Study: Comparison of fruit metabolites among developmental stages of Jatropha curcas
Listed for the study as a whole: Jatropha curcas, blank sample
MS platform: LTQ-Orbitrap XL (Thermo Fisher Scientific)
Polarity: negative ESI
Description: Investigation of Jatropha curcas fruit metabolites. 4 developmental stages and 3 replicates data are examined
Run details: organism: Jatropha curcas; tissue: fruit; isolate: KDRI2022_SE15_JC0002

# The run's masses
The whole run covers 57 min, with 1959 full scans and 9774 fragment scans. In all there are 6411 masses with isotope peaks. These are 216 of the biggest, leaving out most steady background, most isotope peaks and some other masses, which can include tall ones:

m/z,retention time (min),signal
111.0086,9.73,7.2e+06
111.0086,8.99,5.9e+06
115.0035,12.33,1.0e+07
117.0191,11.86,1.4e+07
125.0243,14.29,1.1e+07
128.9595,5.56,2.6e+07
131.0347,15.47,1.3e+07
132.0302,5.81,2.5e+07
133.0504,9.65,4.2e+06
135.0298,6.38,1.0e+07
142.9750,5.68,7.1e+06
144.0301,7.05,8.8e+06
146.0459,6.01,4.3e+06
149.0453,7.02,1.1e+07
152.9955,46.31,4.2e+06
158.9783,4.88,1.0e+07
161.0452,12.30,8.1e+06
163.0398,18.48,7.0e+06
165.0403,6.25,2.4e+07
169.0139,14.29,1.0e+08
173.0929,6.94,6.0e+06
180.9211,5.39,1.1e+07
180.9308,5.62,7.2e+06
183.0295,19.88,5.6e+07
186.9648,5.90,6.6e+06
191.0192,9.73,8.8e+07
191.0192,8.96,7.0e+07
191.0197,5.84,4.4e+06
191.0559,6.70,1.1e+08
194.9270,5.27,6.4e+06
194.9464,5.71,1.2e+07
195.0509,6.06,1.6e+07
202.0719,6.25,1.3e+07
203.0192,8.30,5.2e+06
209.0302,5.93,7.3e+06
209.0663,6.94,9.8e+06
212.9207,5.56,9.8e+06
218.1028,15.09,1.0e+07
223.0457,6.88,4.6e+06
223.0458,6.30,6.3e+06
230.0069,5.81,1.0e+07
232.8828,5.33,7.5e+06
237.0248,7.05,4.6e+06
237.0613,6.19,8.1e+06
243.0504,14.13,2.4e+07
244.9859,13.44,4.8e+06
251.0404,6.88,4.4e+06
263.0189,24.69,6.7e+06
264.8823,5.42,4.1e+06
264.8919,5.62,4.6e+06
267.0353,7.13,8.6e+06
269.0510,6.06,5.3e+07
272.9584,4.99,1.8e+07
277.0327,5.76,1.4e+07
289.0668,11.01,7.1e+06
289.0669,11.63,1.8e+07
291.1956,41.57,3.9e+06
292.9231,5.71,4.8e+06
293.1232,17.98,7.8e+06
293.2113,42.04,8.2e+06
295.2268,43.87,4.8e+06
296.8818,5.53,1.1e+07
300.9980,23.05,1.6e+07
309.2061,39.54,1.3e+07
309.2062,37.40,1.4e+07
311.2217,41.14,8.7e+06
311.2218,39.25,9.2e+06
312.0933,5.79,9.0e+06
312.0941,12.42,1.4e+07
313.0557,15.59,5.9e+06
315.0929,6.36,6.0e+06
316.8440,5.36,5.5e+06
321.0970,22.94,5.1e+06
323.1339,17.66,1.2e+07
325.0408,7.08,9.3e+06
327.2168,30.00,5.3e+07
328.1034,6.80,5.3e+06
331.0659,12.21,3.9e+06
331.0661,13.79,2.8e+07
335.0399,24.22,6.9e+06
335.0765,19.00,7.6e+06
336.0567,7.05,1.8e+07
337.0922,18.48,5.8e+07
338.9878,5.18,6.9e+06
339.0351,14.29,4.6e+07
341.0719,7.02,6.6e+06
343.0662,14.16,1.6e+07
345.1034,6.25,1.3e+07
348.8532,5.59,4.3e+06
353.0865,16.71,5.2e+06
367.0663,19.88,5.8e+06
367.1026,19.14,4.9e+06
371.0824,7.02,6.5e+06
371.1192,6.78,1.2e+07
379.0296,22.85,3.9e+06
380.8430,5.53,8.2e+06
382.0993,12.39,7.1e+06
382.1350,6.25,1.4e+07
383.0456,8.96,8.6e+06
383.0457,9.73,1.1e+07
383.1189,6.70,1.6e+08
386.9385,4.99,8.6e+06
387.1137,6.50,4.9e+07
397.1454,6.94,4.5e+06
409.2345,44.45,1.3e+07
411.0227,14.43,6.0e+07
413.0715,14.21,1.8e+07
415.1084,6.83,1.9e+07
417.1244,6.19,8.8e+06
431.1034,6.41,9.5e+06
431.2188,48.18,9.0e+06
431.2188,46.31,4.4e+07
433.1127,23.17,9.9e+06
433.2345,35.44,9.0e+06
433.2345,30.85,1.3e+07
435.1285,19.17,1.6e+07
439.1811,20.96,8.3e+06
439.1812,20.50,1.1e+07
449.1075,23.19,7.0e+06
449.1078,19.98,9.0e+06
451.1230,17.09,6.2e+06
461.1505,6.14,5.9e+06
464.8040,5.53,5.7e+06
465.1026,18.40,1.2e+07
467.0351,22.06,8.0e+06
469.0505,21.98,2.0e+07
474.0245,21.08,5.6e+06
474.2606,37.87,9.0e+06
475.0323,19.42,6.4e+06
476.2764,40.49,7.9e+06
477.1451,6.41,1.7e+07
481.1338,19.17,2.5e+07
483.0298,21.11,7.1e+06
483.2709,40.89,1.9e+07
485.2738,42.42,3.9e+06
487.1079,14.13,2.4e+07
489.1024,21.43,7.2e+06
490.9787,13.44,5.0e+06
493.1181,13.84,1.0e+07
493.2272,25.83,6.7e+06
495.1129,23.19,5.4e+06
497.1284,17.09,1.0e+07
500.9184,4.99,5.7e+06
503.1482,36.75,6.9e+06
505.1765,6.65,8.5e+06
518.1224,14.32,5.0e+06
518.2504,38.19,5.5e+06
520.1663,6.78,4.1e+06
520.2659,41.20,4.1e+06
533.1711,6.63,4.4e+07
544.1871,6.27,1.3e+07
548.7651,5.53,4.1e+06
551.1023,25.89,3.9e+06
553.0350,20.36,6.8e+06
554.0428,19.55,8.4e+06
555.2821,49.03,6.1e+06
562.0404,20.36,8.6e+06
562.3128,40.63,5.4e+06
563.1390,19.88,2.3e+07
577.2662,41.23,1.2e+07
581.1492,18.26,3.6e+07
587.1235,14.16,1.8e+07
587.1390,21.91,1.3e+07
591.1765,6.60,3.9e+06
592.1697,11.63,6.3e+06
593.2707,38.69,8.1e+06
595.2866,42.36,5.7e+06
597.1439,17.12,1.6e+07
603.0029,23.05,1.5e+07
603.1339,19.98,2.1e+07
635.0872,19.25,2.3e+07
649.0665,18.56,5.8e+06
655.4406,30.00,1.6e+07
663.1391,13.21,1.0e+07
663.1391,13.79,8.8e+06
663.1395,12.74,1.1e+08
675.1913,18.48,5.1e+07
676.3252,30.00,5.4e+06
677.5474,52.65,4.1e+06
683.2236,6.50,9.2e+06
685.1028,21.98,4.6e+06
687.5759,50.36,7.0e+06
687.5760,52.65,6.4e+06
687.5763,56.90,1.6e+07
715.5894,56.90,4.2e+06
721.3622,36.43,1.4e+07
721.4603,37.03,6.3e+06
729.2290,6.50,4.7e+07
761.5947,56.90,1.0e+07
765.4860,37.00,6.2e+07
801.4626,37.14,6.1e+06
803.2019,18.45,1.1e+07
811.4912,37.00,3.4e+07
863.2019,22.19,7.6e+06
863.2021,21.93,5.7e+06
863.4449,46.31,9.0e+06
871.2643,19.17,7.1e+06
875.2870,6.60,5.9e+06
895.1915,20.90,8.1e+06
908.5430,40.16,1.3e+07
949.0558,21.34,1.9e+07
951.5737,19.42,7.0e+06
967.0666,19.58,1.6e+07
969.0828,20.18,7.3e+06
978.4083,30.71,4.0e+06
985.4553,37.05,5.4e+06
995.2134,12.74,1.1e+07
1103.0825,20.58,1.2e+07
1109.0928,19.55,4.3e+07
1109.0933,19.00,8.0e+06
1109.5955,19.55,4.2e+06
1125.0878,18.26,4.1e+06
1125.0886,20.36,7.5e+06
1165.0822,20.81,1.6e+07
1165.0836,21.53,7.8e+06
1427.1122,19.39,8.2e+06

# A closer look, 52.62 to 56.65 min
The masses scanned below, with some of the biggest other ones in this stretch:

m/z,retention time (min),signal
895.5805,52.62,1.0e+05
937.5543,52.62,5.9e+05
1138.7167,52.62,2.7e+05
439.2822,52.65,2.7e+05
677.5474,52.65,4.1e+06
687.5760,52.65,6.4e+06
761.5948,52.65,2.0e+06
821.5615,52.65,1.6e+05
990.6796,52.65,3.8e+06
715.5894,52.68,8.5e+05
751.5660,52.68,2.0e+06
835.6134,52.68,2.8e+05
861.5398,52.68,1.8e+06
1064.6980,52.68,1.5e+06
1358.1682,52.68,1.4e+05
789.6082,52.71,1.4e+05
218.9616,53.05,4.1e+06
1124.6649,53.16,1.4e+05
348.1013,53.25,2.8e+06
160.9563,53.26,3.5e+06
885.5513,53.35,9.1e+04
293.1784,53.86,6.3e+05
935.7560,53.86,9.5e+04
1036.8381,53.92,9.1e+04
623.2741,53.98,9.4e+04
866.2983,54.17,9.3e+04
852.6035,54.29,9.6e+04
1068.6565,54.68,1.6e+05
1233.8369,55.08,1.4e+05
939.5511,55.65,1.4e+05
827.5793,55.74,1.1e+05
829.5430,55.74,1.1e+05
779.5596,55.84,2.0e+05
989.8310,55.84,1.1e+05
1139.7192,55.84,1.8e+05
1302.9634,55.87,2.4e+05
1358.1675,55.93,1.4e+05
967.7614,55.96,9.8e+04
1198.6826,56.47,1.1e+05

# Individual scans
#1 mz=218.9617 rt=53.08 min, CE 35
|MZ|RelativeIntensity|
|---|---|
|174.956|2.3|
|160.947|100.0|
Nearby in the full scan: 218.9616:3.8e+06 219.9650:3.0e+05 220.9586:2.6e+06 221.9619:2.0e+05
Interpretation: Tentative composition C8H5Cl2O3-. Much of the strong signal is not assigned to this ion.

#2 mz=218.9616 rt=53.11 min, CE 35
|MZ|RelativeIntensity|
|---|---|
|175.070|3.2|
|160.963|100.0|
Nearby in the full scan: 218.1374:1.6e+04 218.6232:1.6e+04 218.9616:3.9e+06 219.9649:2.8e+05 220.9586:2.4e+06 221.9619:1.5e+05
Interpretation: Ion formula C8H5Cl2O3-; adduct and structure open. A better scan would help confirm this. Much of the strong signal is not assigned to this ion.

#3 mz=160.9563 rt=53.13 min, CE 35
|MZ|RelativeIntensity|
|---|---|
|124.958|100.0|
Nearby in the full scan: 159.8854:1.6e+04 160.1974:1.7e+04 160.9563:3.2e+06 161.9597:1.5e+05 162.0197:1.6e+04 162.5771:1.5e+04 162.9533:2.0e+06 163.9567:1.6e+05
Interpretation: Tentative composition C6H3Cl2O-. May be an in-source fragment. Much of the strong signal is not assigned to this ion.

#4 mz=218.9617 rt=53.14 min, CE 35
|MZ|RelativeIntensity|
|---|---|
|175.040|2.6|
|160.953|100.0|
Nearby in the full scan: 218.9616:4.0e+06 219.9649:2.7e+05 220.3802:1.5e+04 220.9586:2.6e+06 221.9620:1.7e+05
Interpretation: Tentative composition C8H5Cl2O3-. Much of the strong signal is not assigned to this ion.

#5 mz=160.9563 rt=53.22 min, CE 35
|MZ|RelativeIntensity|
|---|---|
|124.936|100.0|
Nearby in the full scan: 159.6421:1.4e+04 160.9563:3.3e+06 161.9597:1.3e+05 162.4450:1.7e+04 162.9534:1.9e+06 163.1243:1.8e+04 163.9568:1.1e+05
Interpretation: Tentative composition C6H3Cl2O-. May be an in-source fragment.

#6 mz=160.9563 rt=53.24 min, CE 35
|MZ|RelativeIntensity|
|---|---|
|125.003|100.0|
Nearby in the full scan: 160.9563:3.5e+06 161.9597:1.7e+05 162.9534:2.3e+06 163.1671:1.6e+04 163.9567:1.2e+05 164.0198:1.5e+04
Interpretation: Tentative composition C6H3Cl2O-. May be an in-source fragment. Much of the strong signal is not assigned to this ion.

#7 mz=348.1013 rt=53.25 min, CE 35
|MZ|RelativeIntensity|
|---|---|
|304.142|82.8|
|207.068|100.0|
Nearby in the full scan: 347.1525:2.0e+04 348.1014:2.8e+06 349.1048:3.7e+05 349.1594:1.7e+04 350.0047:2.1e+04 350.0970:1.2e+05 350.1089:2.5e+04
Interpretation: Tentatively Ampicillin, CC1(C)SC2C(NC(=O)C(N)c3ccccc3)C(=O)N2C1C(=O)O or a related isomer (C16H19N3O4S, [M-H]-). A better scan would help confirm this.
Peak formulas, by exact mass:
207.068 C11H11O4-

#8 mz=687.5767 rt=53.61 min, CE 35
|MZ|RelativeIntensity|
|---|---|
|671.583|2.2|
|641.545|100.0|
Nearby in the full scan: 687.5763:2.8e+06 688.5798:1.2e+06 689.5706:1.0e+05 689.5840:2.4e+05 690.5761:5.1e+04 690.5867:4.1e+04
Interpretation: Likely inorganic or metal-containing ion. A better scan would help confirm this.

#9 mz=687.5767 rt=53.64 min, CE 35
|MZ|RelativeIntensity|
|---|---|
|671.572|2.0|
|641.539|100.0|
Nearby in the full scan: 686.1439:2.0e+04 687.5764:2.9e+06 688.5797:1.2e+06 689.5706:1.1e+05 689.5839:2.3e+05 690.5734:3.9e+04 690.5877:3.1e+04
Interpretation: Likely inorganic or metal-containing ion. A better scan would help confirm this.

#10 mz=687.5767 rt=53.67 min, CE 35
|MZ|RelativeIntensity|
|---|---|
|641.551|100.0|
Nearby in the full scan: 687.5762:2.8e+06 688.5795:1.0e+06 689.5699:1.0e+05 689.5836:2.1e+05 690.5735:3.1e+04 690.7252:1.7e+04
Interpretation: Likely inorganic or metal-containing ion. A better scan would help confirm this.

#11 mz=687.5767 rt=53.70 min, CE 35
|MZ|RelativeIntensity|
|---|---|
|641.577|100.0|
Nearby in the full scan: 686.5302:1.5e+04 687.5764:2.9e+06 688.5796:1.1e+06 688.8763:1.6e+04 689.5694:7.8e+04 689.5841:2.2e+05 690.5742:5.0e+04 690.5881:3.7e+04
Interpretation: Likely inorganic or metal-containing ion. A better scan would help confirm this.

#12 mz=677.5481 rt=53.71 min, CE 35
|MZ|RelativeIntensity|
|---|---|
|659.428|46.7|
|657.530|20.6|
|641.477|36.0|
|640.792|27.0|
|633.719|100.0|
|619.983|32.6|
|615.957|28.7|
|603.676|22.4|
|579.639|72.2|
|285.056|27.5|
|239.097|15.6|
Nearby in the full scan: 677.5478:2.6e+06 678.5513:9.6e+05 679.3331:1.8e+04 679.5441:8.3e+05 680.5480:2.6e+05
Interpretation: Likely inorganic or metal-containing ion.

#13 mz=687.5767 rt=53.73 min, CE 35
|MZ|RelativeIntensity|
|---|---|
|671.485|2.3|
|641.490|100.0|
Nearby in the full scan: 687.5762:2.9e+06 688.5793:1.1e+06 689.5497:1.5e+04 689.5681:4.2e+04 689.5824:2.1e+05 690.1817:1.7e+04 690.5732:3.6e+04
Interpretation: Likely inorganic or metal-containing ion. A better scan would help confirm this.

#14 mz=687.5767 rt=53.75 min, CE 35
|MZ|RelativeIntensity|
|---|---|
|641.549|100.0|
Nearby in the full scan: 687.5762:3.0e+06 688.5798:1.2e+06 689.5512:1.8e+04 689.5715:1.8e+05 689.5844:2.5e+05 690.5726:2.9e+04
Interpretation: Likely inorganic or metal-containing ion. A better scan would help confirm this.

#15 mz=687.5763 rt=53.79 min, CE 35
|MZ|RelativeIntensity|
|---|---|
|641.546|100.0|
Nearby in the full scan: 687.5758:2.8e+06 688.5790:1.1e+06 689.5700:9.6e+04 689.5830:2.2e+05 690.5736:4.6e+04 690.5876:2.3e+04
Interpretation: Likely inorganic or metal-containing ion. A better scan would help confirm this.

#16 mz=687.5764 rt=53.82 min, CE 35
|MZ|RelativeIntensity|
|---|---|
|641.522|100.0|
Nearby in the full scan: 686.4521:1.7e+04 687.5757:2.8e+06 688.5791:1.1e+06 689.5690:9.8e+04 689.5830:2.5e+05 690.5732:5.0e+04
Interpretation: Likely inorganic or metal-containing ion. A better scan would help confirm this.

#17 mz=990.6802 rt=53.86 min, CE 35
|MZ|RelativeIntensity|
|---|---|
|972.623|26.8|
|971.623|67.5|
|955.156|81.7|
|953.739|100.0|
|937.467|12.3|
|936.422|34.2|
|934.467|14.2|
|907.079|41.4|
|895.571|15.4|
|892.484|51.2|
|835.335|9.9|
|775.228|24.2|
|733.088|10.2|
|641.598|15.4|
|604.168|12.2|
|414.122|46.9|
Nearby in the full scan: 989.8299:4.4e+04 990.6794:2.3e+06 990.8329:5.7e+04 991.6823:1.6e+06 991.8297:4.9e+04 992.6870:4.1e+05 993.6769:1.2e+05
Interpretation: Tentative composition C56H97NO11P-. A better scan would help confirm this. Much of the strong signal is not assigned to this ion.

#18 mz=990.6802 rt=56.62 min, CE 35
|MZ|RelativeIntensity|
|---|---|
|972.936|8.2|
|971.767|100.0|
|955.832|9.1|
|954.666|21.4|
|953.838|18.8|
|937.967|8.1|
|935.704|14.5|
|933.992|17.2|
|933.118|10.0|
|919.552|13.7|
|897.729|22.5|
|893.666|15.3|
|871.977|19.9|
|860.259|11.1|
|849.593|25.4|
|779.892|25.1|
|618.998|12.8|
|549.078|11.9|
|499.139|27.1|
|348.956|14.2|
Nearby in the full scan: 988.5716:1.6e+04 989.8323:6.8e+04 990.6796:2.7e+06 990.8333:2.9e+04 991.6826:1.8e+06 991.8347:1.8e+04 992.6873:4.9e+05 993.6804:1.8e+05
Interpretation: Tentative composition C56H97NO11P-. A better scan would help confirm this. Much of the strong signal is not assigned to this ion.

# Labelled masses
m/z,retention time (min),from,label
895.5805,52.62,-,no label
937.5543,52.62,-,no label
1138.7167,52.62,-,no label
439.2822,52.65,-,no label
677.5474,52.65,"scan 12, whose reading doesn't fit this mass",no label
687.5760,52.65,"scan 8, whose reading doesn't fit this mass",no label
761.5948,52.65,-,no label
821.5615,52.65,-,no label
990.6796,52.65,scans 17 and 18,tentatively C56H97NO11P- (the spectrum may be mixed)
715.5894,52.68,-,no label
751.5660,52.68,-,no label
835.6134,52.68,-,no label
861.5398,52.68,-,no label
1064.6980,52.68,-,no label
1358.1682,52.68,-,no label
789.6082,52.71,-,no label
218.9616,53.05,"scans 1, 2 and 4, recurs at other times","tentatively C8H5Cl2O3- (the spectrum may be mixed) (perhaps background, or a peak's tail)"
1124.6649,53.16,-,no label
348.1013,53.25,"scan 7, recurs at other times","tentatively Ampicillin or an isomer, C16H19N3O4S [M-H]- (perhaps background, or a peak's tail)"
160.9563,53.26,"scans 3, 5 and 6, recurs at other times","tentatively C6H3Cl2O- (the spectrum may be mixed) (perhaps background, or a peak's tail)"
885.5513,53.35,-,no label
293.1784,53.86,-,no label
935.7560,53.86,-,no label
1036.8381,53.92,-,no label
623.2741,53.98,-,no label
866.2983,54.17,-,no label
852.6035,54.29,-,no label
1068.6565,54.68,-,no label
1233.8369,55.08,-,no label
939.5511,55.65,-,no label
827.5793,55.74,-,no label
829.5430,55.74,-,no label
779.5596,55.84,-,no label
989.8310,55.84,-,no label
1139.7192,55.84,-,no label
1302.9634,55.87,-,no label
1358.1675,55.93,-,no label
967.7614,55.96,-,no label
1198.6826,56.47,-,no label